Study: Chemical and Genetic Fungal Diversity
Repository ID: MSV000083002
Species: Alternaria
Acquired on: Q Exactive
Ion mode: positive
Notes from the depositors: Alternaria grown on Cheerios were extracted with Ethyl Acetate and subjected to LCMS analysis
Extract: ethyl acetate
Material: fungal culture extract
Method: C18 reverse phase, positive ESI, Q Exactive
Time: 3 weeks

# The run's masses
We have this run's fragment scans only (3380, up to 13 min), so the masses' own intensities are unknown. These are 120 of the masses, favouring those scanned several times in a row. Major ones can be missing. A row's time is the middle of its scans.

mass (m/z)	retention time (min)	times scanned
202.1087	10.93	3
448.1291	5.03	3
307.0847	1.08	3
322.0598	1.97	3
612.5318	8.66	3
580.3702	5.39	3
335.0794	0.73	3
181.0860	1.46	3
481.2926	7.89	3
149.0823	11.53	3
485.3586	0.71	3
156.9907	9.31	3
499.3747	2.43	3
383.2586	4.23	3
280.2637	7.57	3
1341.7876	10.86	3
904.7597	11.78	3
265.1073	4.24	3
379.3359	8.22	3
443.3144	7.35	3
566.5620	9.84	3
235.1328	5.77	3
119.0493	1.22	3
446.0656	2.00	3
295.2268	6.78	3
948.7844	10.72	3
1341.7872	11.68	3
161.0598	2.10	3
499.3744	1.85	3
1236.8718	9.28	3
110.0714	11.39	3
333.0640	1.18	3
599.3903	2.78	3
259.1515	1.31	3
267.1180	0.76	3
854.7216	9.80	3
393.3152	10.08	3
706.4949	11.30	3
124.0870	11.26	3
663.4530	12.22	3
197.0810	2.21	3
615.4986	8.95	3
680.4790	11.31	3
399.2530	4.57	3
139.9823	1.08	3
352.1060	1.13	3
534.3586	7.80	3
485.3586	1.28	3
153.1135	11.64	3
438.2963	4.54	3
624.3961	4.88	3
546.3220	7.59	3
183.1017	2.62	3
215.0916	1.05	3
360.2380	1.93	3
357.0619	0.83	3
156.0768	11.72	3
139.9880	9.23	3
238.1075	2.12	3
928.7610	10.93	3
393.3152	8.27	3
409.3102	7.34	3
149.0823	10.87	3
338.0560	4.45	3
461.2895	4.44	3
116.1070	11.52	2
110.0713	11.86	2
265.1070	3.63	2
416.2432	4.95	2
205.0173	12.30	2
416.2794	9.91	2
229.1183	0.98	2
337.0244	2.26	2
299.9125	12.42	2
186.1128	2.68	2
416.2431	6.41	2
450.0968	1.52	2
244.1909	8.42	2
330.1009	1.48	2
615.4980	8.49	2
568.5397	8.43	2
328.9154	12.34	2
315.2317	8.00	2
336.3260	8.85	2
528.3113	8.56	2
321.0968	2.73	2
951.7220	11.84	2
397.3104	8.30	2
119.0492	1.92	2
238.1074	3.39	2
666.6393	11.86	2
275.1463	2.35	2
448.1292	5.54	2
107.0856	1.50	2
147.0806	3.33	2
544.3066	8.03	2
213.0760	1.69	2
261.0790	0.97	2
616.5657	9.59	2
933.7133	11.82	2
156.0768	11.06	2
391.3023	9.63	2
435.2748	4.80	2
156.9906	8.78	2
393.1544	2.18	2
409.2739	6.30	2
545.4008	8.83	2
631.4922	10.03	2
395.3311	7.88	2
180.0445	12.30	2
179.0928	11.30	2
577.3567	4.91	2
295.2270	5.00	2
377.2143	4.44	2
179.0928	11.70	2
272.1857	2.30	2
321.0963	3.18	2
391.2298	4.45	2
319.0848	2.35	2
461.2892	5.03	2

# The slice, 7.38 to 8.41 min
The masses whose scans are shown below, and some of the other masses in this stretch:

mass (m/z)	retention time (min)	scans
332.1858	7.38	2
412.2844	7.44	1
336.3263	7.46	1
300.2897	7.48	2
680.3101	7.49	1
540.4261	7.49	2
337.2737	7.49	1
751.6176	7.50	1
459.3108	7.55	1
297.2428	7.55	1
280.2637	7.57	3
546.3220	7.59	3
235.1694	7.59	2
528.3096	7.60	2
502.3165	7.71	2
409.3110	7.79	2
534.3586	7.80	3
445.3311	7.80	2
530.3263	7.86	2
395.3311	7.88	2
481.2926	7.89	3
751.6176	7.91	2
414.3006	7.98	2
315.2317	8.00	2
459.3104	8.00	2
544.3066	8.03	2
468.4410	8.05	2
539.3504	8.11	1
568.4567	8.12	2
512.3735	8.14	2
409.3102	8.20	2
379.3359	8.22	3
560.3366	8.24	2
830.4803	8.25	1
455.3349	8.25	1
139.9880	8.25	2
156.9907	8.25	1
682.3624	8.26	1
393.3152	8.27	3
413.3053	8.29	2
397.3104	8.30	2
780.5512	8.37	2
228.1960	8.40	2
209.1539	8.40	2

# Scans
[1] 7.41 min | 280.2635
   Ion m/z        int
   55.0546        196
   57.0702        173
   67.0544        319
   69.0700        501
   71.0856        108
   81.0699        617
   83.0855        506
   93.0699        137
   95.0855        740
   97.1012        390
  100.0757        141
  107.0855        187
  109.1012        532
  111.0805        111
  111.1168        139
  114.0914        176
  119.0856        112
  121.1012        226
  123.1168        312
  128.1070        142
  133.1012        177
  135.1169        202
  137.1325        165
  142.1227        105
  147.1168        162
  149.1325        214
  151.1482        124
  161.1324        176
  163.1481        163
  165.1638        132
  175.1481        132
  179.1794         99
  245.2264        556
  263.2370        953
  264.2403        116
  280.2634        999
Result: Tentatively the lipid FA 18:2 amide (C18H33NO, [M+H]+).
Annotated peaks:
55.0546 = C4H7+
57.0702 = C4H9+
67.0544 = C5H7+
69.0700 = C5H9+
71.0856 = C5H11+
81.0699 = C6H9+
83.0855 = C6H11+
93.0699 = C7H9+
95.0855 = C7H11+
97.1012 = C7H13+
100.0757 = C5H10NO+
107.0855 = C8H11+
109.1012 = C8H13+
111.0805 = C7H11O+
111.1168 = C8H15+
114.0914 = C6H12NO+
119.0856 = C9H11+
121.1012 = C9H13+
123.1168 = C9H15+
128.1070 = C7H14NO+
133.1012 = C10H13+
135.1169 = C10H15+
137.1325 = C10H17+
142.1227 = C8H16NO+
147.1168 = C11H15+
149.1325 = C11H17+
151.1482 = C11H19+
163.1481 = C12H19+
165.1638 = C12H21+
179.1794 = C13H23+
245.2264 = C18H29+
263.2370 = C18H31O+
280.2634 = C18H34NO+ (precursor)

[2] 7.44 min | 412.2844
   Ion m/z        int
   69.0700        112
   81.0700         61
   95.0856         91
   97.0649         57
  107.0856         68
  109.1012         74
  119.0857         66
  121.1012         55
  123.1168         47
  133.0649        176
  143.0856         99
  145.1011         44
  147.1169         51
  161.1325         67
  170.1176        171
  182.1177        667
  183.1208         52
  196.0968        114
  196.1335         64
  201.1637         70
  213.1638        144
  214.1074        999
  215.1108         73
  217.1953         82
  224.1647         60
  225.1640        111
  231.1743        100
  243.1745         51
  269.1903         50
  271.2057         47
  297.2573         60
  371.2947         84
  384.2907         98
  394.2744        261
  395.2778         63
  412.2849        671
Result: The ion is C26H38NO3+.
Annotated peaks:
69.0700 = C5H9+
81.0700 = C6H9+
95.0856 = C7H11+
97.0649 = C6H9O+
107.0856 = C8H11+
109.1012 = C8H13+
119.0857 = C9H11+
121.1012 = C9H13+
123.1168 = C9H15+
133.0649 = C9H9O+
143.0856 = C11H11+
145.1011 = C11H13+
147.1169 = C11H15+
161.1325 = C12H17+
170.1176 = C9H16NO2+
182.1177 = C10H16NO2+
196.0968 = C10H14NO3+
196.1335 = C11H18NO2+
201.1637 = C15H21+
213.1638 = C16H21+
217.1953 = C16H25+
224.1647 = C13H22NO2+
225.1640 = C17H21+
231.1743 = C16H23O+
243.1745 = C17H23O+
269.1903 = C19H25O+
271.2057 = C19H27O+
297.2573 = C22H33+
384.2907 = C25H38NO2+
394.2744 = C26H36NO2+
412.2849 = C26H38NO3+ (precursor)

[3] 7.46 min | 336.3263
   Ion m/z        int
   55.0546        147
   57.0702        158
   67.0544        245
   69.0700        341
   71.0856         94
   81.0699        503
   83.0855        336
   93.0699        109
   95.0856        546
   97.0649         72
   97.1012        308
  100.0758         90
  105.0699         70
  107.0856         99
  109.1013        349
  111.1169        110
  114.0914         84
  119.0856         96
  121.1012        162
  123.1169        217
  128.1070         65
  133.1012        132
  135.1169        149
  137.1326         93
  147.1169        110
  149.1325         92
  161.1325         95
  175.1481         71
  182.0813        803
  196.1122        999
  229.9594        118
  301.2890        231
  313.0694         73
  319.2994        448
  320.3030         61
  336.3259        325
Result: Best ion formula, uncertain: C22H42NO+.
Annotated peaks:
55.0546 = C4H7+
57.0702 = C4H9+
67.0544 = C5H7+
69.0700 = C5H9+
71.0856 = C5H11+
81.0699 = C6H9+
83.0855 = C6H11+
93.0699 = C7H9+
95.0856 = C7H11+
97.0649 = C6H9O+
97.1012 = C7H13+
100.0758 = C5H10NO+
105.0699 = C8H9+
107.0856 = C8H11+
109.1013 = C8H13+
111.1169 = C8H15+
114.0914 = C6H12NO+
119.0856 = C9H11+
121.1012 = C9H13+
123.1169 = C9H15+
128.1070 = C7H14NO+
133.1012 = C10H13+
135.1169 = C10H15+
137.1326 = C10H17+
147.1169 = C11H15+
149.1325 = C11H17+
161.1325 = C12H17+
175.1481 = C13H19+
301.2890 = C22H37+
319.2994 = C22H39O+
336.3259 = C22H42NO+ (precursor)

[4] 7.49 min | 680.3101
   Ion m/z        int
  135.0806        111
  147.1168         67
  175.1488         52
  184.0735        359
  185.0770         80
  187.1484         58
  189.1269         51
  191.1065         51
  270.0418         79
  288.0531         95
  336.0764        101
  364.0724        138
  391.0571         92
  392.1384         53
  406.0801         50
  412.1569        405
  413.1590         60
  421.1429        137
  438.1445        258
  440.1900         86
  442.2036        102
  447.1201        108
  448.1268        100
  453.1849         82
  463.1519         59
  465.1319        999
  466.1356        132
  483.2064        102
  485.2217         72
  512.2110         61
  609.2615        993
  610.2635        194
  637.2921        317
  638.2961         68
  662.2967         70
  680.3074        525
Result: Low-mass fragments fit 147.1168 C11H15+, 135.0806 C9H11O+.

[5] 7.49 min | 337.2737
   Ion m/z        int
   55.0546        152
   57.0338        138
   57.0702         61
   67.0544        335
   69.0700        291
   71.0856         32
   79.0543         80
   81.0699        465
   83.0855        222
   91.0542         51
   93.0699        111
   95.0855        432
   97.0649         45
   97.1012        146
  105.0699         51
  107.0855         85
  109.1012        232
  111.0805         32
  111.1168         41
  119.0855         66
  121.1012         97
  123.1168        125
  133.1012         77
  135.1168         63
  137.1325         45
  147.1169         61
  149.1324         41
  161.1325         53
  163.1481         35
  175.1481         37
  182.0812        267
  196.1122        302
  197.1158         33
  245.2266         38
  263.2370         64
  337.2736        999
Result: Likely the lipid MG 18:2 (C21H38O4, [M+H-H2O]+).
Annotated peaks:
55.0546 = C4H7+
57.0338 = C3H5O+
57.0702 = C4H9+
67.0544 = C5H7+
69.0700 = C5H9+
71.0856 = C5H11+
79.0543 = C6H7+
81.0699 = C6H9+
83.0855 = C6H11+
91.0542 = C7H7+
93.0699 = C7H9+
95.0855 = C7H11+
97.0649 = C6H9O+
97.1012 = C7H13+
105.0699 = C8H9+
107.0855 = C8H11+
109.1012 = C8H13+
111.0805 = C7H11O+
111.1168 = C8H15+
119.0855 = C9H11+
121.1012 = C9H13+
123.1168 = C9H15+
133.1012 = C10H13+
135.1168 = C10H15+
137.1325 = C10H17+
147.1169 = C11H15+
149.1324 = C11H17+
161.1325 = C12H17+
163.1481 = C12H19+
175.1481 = C13H19+
245.2266 = C18H29+
263.2370 = C18H31O+
337.2736 = C21H37O3+ (precursor)

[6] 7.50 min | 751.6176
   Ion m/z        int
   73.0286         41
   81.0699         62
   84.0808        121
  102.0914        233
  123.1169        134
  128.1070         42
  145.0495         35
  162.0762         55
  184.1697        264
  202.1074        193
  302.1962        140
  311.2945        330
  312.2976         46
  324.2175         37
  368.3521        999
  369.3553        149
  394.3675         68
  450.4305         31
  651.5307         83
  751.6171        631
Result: Low-mass fragments fit 162.0762 C6H12NO4+, 123.1169 C9H15+, 102.0914 C5H12NO+, 84.0808 C5H10N+, 81.0699 C6H9+. Formula candidates: C44H83N2O7+ 0.16.

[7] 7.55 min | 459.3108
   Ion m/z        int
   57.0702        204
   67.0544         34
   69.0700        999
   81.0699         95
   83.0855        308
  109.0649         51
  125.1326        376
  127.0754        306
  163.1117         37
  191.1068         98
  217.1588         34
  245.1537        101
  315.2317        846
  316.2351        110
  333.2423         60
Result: [M+H]+ of C28H42O5; a weak lead is Chaxine B, CC(C)C(C)C=CC(C)C1CCC2C(=CC(=O)OC3(C)CCC(O)CC3=O)C(=O)CCC21C or something close to it.
Annotated peaks:
57.0702 = C4H9+
69.0700 = C5H9+
81.0699 = C6H9+
83.0855 = C6H11+
109.0649 = C7H9O+
125.1326 = C9H17+
127.0754 = C7H11O2+
191.1068 = C12H15O2+
245.1537 = C16H21O2+
315.2317 = C21H31O2+
333.2423 = C21H33O3+
Candidates for C28H42O5 [M+H]+, with the chance of each:
Chaxine B, CC(C)C(C)C=CC(C)C1CCC2C(=CC(=O)OC3(C)CCC(O)CC3=O)C(=O)CCC21C (0.38)
CC(C)C(C)C=CC(C)C1CCC2C(=CC(=O)OC3CCC(C)(O)C(=O)C3)C(=O)CCC21C (0.22)
something else (0.40)

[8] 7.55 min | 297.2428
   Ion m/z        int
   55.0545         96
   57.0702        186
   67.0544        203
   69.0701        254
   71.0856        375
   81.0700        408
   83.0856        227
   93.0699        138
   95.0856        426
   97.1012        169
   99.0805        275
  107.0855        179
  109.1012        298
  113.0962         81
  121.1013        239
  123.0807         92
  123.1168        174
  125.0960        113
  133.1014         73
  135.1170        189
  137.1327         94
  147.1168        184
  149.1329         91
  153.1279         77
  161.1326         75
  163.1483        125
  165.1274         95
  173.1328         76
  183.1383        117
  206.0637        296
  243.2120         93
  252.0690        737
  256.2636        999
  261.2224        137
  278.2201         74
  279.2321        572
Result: The ion is C18H33O3+.
Annotated peaks:
55.0545 = C4H7+
57.0702 = C4H9+
67.0544 = C5H7+
69.0701 = C5H9+
71.0856 = C5H11+
81.0700 = C6H9+
83.0856 = C6H11+
93.0699 = C7H9+
95.0856 = C7H11+
97.1012 = C7H13+
99.0805 = C6H11O+
107.0855 = C8H11+
109.1012 = C8H13+
113.0962 = C7H13O+
121.1013 = C9H13+
123.0807 = C8H11O+
123.1168 = C9H15+
125.0960 = C8H13O+
133.1014 = C10H13+
135.1170 = C10H15+
137.1327 = C10H17+
147.1168 = C11H15+
149.1329 = C11H17+
153.1279 = C10H17O+
161.1326 = C12H17+
163.1483 = C12H19+
165.1274 = C11H17O+
183.1383 = C11H19O2+
261.2224 = C18H29O+
279.2321 = C18H31O2+

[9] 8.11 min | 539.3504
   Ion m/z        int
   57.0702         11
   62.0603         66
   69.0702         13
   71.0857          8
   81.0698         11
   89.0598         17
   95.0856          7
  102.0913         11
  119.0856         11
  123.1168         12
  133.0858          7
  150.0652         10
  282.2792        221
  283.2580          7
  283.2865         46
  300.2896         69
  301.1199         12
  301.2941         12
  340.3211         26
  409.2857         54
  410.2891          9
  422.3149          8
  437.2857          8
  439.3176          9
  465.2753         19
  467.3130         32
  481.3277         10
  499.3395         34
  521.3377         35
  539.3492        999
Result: Best ion formula, uncertain: C27H52N2NaO5S+. This ion alone may not settle the call.
Annotated peaks:
57.0702 = C4H9+
62.0603 = C2H8NO+
69.0702 = C5H9+
81.0698 = C6H9+
102.0913 = C5H12NO+
119.0856 = C9H11+
123.1168 = C9H15+
282.2792 = C18H36NO+
300.2896 = C18H38NO2+
301.1199 = C11H22N2NaO4S+
340.3211 = C21H42NO2+
409.2857 = C21H42N2NaO2S+
465.2753 = C23H42N2NaO4S+
521.3377 = C27H50N2NaO4S+
539.3492 = C27H52N2NaO5S+ (precursor)

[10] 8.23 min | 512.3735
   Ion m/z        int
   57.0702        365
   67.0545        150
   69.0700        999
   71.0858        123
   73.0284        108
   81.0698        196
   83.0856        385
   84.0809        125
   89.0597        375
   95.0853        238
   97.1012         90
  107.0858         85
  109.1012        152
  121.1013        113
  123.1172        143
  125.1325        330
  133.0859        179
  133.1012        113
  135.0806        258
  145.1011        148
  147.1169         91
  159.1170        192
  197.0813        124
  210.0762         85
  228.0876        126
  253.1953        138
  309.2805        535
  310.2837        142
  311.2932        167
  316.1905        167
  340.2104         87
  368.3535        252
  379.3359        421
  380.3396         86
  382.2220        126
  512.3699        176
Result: C32H50NO4+; most likely C32H49NO4 as [M+H]+. No structure assigned.
Annotated peaks:
57.0702 = C4H9+
67.0545 = C5H7+
69.0700 = C5H9+
71.0858 = C5H11+
73.0284 = C3H5O2+
81.0698 = C6H9+
83.0856 = C6H11+
84.0809 = C5H10N+
95.0853 = C7H11+
97.1012 = C7H13+
107.0858 = C8H11+
109.1012 = C8H13+
121.1013 = C9H13+
123.1172 = C9H15+
125.1325 = C9H17+
133.1012 = C10H13+
135.0806 = C9H11O+
145.1011 = C11H13+
147.1169 = C11H15+
159.1170 = C12H15+
197.0813 = C10H13O4+
210.0762 = C10H12NO4+
253.1953 = C19H25+
316.1905 = C19H26NO3+
379.3359 = C28H43+
512.3699 = C32H50NO4+ (precursor)
Candidates for C32H49NO4 [M+H]+, with the chance of each:
1-(ergostan-3beta-yl)-aspartate, CC(C)C(C)C=CC(C)C1CCC2C3=CC=C4CC(OC(=O)C(N)CC(=O)O)CCC4(C)C3CCC21C (0.26)
something else (0.74)

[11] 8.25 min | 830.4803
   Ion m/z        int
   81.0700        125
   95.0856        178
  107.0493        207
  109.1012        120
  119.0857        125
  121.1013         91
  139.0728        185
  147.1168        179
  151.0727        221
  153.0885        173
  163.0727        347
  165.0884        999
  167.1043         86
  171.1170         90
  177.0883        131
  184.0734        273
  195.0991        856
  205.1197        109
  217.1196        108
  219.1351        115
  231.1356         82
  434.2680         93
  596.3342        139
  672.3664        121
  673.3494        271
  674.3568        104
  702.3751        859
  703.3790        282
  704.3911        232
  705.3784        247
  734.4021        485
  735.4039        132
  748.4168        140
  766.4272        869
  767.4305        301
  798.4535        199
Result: Losses from the precursor: CH4O to 798.4535. Low-mass fragments fit 171.1170 C13H15+, 147.1168 C11H15+, 121.1013 C9H13+, 119.0857 C9H11+, 109.1012 C8H13+, 107.0493 C7H7O+, 95.0856 C7H11+, 81.0700 C6H9+.

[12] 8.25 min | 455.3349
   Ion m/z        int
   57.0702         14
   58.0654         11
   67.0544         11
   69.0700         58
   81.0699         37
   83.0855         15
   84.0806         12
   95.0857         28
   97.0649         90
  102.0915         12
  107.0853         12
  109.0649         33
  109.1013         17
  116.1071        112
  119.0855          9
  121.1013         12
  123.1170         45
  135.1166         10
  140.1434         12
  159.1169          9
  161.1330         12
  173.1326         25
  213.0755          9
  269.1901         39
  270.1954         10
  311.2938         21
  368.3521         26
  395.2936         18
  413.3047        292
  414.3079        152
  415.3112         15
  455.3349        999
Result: Low-mass fragments fit 173.1326 C13H17+, 123.1170 C9H15+, 116.1071 C6H14NO+, 109.1013 C8H13+, 109.0649 C7H9O+, 97.0649 C6H9O+, 95.0857 C7H11+, 83.0855 C6H11+, 81.0699 C6H9+, 69.0700 C5H9+.

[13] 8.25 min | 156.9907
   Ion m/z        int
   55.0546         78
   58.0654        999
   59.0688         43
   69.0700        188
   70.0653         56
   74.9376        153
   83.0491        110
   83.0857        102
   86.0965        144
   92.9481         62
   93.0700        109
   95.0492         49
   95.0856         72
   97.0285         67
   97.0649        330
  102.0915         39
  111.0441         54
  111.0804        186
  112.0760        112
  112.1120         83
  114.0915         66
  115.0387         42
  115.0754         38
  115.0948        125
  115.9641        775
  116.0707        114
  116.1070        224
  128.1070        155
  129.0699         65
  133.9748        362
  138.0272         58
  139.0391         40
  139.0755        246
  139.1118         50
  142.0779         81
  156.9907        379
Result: Unknown.

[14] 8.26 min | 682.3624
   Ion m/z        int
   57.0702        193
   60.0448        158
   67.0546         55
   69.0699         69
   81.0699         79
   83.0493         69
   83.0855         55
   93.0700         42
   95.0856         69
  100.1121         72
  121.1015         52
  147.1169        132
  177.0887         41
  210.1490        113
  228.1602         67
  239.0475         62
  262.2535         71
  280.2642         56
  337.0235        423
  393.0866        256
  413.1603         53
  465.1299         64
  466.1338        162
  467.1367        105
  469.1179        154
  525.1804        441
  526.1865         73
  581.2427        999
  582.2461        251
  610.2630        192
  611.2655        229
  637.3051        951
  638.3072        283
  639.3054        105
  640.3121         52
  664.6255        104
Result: Losses from the precursor: C2H7N to 637.3051. Low-mass fragments fit 147.1169 C11H15+, 121.1015 C9H13+, 100.1121 C6H14N+, 95.0856 C7H11+, 83.0855 C6H11+, 83.0493 C5H7O+, 81.0699 C6H9+, 69.0699 C5H9+, 67.0546 C5H7+, 60.0448 C2H6NO+, 57.0702 C4H9+. Formula candidates: C35H56NO10S+ 0.29.

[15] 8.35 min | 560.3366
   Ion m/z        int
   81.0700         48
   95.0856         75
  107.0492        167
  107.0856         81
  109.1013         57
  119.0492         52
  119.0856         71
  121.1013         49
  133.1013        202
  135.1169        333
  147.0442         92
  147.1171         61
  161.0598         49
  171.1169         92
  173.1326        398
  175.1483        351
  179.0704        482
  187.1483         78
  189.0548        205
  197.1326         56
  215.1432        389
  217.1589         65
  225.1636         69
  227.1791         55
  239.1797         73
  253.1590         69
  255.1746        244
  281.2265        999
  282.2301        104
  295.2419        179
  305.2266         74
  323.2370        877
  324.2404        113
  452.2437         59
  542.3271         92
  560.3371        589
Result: Best ion formula, uncertain: C35H46NO5+. A better scan would help confirm this.
Annotated peaks:
81.0700 = C6H9+
95.0856 = C7H11+
107.0492 = C7H7O+
107.0856 = C8H11+
109.1013 = C8H13+
119.0492 = C8H7O+
119.0856 = C9H11+
121.1013 = C9H13+
133.1013 = C10H13+
135.1169 = C10H15+
147.0442 = C9H7O2+
147.1171 = C11H15+
161.0598 = C10H9O2+
171.1169 = C13H15+
173.1326 = C13H17+
175.1483 = C13H19+
179.0704 = C10H11O3+
187.1483 = C14H19+
189.0548 = C11H9O3+
197.1326 = C15H17+
215.1432 = C15H19O+
217.1589 = C15H21O+
225.1636 = C17H21+
227.1791 = C17H23+
239.1797 = C18H23+
253.1590 = C18H21O+
255.1746 = C18H23O+
281.2265 = C21H29+
295.2419 = C22H31+
305.2266 = C23H29+
323.2370 = C23H31O+
452.2437 = C27H34NO5+
542.3271 = C35H44NO4+
560.3371 = C35H46NO5+ (precursor)

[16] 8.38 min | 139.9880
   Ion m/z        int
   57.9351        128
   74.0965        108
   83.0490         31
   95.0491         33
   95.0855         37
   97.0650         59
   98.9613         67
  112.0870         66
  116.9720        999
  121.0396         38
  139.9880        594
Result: Likely inorganic or metal-containing ion.

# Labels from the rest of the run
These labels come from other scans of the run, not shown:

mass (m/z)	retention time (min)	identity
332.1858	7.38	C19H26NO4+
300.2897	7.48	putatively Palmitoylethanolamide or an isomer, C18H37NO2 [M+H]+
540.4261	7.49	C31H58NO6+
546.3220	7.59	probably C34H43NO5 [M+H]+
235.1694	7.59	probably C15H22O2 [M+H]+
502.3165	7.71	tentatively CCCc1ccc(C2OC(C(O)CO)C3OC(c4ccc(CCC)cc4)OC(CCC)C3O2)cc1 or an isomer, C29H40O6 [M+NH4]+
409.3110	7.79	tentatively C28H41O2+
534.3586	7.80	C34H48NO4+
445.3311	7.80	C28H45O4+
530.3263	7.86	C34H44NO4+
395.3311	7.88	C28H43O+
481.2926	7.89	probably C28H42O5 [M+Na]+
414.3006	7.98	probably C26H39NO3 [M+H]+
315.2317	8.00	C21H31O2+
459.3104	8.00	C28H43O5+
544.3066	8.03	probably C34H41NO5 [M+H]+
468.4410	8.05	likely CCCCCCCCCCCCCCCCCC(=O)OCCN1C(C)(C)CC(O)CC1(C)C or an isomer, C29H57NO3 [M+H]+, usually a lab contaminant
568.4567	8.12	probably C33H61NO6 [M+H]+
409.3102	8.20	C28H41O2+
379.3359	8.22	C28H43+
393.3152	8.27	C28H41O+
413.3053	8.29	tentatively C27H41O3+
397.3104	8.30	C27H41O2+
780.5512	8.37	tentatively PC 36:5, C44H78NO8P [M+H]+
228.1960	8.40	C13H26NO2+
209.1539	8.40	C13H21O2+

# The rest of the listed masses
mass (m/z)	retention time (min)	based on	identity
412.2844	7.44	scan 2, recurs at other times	C26H38NO3+ (perhaps background, or a peak's tail)
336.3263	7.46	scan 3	tentatively C22H42NO+
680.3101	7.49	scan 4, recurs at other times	no label (perhaps background, or a peak's tail)
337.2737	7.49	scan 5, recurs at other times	likely MG 18:2, C21H38O4 [M+H-H2O]+ (perhaps background, or a peak's tail)
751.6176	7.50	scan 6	no label
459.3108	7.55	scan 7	tentatively Chaxine B or an isomer, C28H42O5 [M+H]+
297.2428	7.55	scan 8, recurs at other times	C18H33O3+ (perhaps background, or a peak's tail)
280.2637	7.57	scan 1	tentatively FA 18:2 amide, C18H33NO [M+H]+
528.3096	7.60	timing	probably [M+H-H2O]+ of the molecule that gives 546.3220 (C34H43NO5)
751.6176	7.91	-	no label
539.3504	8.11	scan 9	tentatively C27H52N2NaO5S+
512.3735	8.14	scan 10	probably C32H49NO4 [M+H]+
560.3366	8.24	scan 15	tentatively C35H46NO5+
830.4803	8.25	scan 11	no label
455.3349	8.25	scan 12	no label
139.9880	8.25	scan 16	probably an inorganic or metal-containing ion
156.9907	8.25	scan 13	no label
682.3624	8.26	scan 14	no label

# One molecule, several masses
- At 7.59 min, 2 masses probably come from one molecule, C34H43NO5: 546.3220 [M+H]+ and 528.3096 [M+H-H2O]+.